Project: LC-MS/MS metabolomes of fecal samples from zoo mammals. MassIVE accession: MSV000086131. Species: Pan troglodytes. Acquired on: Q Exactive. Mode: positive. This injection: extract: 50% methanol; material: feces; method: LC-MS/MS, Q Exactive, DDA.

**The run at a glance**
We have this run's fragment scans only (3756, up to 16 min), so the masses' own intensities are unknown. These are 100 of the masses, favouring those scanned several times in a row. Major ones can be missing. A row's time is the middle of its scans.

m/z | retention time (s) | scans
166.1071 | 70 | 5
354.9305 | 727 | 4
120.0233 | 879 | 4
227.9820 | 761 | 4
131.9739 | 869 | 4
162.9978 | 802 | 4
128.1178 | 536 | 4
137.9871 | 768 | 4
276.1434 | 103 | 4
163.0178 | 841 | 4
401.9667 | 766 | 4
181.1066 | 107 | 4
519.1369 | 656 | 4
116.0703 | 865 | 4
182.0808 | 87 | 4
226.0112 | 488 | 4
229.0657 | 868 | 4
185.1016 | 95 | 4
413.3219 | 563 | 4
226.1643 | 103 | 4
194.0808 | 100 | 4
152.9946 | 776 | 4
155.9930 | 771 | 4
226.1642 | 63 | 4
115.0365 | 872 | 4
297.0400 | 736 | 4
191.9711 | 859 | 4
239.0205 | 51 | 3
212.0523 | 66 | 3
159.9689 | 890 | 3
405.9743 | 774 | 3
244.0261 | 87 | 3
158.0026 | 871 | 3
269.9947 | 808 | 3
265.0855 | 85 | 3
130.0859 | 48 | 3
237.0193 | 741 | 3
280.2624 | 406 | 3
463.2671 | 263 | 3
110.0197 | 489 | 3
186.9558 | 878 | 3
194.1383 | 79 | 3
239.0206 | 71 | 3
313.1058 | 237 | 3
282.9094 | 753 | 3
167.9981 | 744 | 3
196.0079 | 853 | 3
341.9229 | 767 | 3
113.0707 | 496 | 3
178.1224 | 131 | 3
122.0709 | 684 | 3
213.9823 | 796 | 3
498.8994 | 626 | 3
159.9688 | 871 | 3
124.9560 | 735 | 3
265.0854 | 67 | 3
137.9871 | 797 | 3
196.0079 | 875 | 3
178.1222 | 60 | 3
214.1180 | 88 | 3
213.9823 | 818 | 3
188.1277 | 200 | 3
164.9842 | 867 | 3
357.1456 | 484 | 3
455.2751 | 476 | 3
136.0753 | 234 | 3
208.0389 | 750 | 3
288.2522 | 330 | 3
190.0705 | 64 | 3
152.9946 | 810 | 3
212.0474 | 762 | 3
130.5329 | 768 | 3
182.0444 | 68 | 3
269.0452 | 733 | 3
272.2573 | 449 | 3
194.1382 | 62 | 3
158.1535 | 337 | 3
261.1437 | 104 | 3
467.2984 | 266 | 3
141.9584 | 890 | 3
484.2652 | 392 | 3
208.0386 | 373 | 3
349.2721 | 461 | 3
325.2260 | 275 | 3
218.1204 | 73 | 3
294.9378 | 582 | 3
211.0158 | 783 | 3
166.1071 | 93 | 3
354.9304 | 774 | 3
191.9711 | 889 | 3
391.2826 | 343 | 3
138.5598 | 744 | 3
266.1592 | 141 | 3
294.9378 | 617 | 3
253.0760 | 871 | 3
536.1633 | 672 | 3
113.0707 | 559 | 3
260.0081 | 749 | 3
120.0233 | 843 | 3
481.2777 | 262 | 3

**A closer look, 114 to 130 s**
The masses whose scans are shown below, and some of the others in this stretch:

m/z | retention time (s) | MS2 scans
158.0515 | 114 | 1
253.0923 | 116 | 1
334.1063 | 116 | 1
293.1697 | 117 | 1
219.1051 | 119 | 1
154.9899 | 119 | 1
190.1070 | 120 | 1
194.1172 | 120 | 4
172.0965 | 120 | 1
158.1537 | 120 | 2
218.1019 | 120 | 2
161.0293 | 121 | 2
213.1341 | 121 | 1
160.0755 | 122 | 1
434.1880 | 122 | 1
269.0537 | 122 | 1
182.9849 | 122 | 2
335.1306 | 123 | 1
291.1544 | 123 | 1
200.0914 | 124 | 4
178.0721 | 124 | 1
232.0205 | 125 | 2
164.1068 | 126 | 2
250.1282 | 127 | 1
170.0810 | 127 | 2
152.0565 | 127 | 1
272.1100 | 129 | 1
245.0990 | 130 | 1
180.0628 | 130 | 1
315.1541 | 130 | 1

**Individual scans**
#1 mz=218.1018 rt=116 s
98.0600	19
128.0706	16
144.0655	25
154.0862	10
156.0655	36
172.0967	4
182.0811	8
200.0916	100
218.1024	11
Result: Ion C9H16NO5+, likely [M+H]+ of C9H15NO5; structure open.
Fragment ions: 98.0600 C5H8NO+; 128.0706 C6H10NO2+; 144.0655 C6H10NO3+; 154.0862 C8H12NO2+; 156.0655 C7H10NO3+; 172.0967 C8H14NO3+; 182.0811 C9H12NO3+; 200.0916 C9H14NO4+; 218.1024 C9H16NO5+ (precursor)

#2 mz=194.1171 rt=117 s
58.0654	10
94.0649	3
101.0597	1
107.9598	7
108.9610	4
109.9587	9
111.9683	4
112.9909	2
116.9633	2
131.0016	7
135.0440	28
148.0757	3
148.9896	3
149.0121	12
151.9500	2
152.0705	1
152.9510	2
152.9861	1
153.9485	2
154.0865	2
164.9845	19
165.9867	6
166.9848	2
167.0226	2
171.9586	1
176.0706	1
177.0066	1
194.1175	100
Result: Ion formula probably C11H16NO2+.

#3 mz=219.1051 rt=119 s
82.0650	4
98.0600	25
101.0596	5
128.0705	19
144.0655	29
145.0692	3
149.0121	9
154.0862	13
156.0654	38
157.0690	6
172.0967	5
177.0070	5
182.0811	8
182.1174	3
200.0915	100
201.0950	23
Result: Ion C9H16NO5+, likely [M+H]+ of C9H15NO5; structure open. The selected precursor is its M+1 isotope peak.

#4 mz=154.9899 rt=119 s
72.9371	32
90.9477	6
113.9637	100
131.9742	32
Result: Reads as inorganic or metal-containing ion.

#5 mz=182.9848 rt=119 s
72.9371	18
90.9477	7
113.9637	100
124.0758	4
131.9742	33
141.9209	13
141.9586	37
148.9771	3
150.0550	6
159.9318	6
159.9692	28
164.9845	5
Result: Reads as inorganic or metal-containing ion.

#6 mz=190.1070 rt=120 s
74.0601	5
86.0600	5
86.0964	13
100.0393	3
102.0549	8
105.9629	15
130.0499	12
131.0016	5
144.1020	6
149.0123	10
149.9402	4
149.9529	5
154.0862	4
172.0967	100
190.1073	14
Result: The ion is C8H16NO4+.
Fragment ions: 74.0601 C3H8NO+; 86.0600 C4H8NO+; 86.0964 C5H12N+; 102.0549 C4H8NO2+; 130.0499 C5H8NO3+; 144.1020 C7H14NO2+; 154.0862 C8H12NO2+; 172.0967 C8H14NO3+; 190.1073 C8H16NO4+ (precursor)

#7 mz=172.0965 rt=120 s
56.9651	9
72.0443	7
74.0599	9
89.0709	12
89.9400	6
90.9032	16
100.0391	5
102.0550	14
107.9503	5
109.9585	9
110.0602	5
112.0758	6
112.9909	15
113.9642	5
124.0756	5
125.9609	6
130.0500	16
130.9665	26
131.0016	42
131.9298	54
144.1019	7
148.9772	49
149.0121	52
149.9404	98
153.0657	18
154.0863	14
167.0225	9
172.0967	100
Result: Ion formula probably C8H14NO3+. Another ion of the same compound would help confirm this. Much of the strong signal is not assigned to this ion.

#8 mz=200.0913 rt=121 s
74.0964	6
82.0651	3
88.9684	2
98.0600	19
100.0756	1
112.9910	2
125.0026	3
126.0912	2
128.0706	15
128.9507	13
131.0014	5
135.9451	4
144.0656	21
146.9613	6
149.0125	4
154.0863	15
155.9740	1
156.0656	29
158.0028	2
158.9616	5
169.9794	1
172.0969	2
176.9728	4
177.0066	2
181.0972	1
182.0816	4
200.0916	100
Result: Ion formula probably C9H14NO4+. This scan alone may not settle the call.
Fragment ions: 82.0651 C5H8N+; 98.0600 C5H8NO+; 100.0756 C5H10NO+; 126.0912 C7H12NO+; 128.0706 C6H10NO2+; 144.0656 C6H10NO3+; 154.0863 C8H12NO2+; 156.0656 C7H10NO3+; 172.0969 C8H14NO3+; 182.0816 C9H12NO3+; 200.0916 C9H14NO4+ (precursor)
Structure candidates for C9H13NO4 [M+H]+, most likely first: 0.15 O=CCCN1C(=O)CCCC1C(=O)O (in silico); 0.85 something else

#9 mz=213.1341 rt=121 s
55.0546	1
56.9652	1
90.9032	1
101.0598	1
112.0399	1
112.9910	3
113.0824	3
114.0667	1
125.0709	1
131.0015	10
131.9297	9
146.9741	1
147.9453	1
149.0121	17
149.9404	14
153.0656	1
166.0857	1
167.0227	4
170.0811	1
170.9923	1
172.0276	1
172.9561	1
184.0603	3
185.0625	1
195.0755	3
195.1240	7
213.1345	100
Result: Neutral losses: H2O to 195.1240. Small ions: 125.0709 C6H9N2O+, 113.0824 C4H9N4+.

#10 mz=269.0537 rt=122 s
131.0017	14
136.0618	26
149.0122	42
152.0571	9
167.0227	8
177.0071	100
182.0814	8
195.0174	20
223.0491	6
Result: Reads as metal adduct ion. This scan alone may not settle the call.

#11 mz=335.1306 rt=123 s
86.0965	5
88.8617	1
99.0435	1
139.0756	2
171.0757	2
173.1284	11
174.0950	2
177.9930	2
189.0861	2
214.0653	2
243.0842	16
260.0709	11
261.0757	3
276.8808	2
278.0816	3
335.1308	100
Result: Small ions: 173.1284 C8H17N2O2+, 139.0756 C8H11O2+, 86.0965 C5H12N+. Commonly read as 86.0965 (leucine or isoleucine immonium), though other structures fit.

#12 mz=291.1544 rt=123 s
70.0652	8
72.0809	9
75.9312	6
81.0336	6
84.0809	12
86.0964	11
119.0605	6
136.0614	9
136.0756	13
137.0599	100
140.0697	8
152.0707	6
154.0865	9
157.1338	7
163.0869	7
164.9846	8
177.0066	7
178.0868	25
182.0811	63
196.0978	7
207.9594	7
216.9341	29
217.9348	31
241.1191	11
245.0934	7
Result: Ion formula probably C12H23N2O6+. Another ion of the same compound would help confirm this.
Fragment ions: 70.0652 C4H8N+; 72.0809 C4H10N+; 81.0336 C5H5O+; 84.0809 C5H10N+; 86.0964 C5H12N+; 119.0605 C7H7N2+; 136.0756 C8H10NO+; 137.0599 C8H9O2+; 140.0697 C7H10NO2+; 152.0707 C8H10NO2+; 154.0865 C8H12NO2+; 157.1338 C8H17N2O+; 163.0869 C9H11N2O+; 178.0868 C10H12NO2+; 182.0811 C9H12NO3+; 241.1191 C11H17N2O4+

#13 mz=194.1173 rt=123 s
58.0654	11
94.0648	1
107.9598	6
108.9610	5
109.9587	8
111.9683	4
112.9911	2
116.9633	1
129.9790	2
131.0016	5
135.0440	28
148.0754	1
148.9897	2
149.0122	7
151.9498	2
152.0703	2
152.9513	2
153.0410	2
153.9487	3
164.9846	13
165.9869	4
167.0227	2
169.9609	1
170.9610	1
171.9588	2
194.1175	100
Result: Ion formula probably C11H16NO2+.

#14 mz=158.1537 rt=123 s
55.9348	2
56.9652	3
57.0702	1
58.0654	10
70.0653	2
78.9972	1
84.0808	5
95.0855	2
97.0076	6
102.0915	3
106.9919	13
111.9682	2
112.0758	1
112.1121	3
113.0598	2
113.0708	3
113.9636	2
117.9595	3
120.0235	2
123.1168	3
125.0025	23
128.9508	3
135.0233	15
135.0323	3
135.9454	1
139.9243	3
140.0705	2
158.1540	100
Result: Ion formula probably C9H20NO+. This scan alone may not settle the call.

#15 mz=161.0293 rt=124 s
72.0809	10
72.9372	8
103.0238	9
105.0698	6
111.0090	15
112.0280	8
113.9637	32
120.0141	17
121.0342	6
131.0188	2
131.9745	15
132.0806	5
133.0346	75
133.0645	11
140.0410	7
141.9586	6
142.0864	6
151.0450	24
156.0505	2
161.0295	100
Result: Neutral losses: CO to 133.0346.

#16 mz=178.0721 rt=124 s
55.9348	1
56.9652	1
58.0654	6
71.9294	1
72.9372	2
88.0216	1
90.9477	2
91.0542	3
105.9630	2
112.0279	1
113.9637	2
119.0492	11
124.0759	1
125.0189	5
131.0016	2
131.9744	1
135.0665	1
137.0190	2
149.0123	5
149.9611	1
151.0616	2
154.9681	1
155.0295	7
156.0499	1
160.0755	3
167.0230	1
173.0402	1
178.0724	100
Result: Ion formula probably C7H8N5O+. Possibly formed in the source.

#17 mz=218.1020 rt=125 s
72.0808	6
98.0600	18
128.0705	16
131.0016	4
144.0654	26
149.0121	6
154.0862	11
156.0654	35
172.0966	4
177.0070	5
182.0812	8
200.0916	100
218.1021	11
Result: Ion C9H16NO5+, likely [M+H]+ of C9H15NO5; structure open.
Fragment ions: 72.0808 C4H10N+; 98.0600 C5H8NO+; 128.0705 C6H10NO2+; 144.0654 C6H10NO3+; 154.0862 C8H12NO2+; 156.0654 C7H10NO3+; 172.0966 C8H14NO3+; 182.0812 C9H12NO3+; 200.0916 C9H14NO4+; 218.1021 C9H16NO5+ (precursor)

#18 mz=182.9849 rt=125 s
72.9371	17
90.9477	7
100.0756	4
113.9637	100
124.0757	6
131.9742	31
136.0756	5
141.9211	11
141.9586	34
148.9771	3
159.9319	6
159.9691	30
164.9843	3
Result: Reads as inorganic or metal-containing ion.

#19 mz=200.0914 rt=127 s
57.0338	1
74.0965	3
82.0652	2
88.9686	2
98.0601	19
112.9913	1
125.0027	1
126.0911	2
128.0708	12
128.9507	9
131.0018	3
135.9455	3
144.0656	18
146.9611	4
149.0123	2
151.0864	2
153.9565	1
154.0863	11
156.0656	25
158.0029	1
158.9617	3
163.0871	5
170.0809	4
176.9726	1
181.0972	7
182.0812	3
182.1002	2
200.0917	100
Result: Ion C9H14NO4+, likely [M+H]+ of C9H13NO4; structure open.
Fragment ions: 82.0652 C5H8N+; 98.0601 C5H8NO+; 126.0911 C7H12NO+; 128.0708 C6H10NO2+; 144.0656 C6H10NO3+; 154.0863 C8H12NO2+; 156.0656 C7H10NO3+; 170.0809 C8H12NO3+; 182.0812 C9H12NO3+; 200.0917 C9H14NO4+ (precursor)
Structure candidates for C9H13NO4 [M+H]+, most likely first: 0.19 O=CCCN1C(=O)CCCC1C(=O)O (in silico); 0.81 something else

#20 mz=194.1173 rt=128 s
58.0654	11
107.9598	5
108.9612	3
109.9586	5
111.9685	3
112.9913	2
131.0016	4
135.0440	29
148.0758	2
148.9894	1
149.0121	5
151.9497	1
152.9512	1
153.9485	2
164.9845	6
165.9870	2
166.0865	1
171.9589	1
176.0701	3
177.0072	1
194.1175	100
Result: Ion formula probably C11H16NO2+.
Fragment ions: 58.0654 C3H8N+; 135.0440 C8H7O2+; 148.0758 C9H10NO+; 194.1175 C11H16NO2+ (precursor)

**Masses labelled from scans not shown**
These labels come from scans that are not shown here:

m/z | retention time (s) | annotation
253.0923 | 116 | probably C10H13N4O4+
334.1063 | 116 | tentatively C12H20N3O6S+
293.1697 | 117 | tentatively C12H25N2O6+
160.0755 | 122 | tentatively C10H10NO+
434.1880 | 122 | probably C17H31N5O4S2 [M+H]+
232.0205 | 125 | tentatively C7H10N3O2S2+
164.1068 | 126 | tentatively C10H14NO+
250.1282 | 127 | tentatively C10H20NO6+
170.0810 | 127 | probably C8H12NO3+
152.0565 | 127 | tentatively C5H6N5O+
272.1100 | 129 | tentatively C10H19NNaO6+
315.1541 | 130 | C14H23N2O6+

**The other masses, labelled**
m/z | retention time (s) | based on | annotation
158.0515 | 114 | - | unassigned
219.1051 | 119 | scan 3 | perhaps an isotope peak of C9H16NO5+
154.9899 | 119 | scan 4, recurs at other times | probably an inorganic or metal-containing ion (perhaps background, or a peak's tail)
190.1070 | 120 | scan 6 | C8H16NO4+
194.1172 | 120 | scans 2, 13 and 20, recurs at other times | tentatively C11H16NO2+ (perhaps background, or a peak's tail)
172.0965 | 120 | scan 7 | tentatively C8H14NO3+ (the spectrum may be mixed)
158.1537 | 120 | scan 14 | tentatively C9H20NO+
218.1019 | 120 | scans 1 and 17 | probably C9H15NO5 [M+H]+
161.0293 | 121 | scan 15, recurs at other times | unassigned (perhaps background, or a peak's tail)
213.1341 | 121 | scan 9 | unassigned
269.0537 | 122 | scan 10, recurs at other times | probably a metal adduct ion (perhaps background, or a peak's tail)
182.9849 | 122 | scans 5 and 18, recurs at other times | probably an inorganic or metal-containing ion (perhaps background, or a peak's tail)
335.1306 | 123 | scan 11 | unassigned
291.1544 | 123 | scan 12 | tentatively C12H23N2O6+
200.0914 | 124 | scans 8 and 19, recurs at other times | probably C9H13NO4 [M+H]+ (perhaps background, or a peak's tail)
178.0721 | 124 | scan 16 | tentatively C7H8N5O+
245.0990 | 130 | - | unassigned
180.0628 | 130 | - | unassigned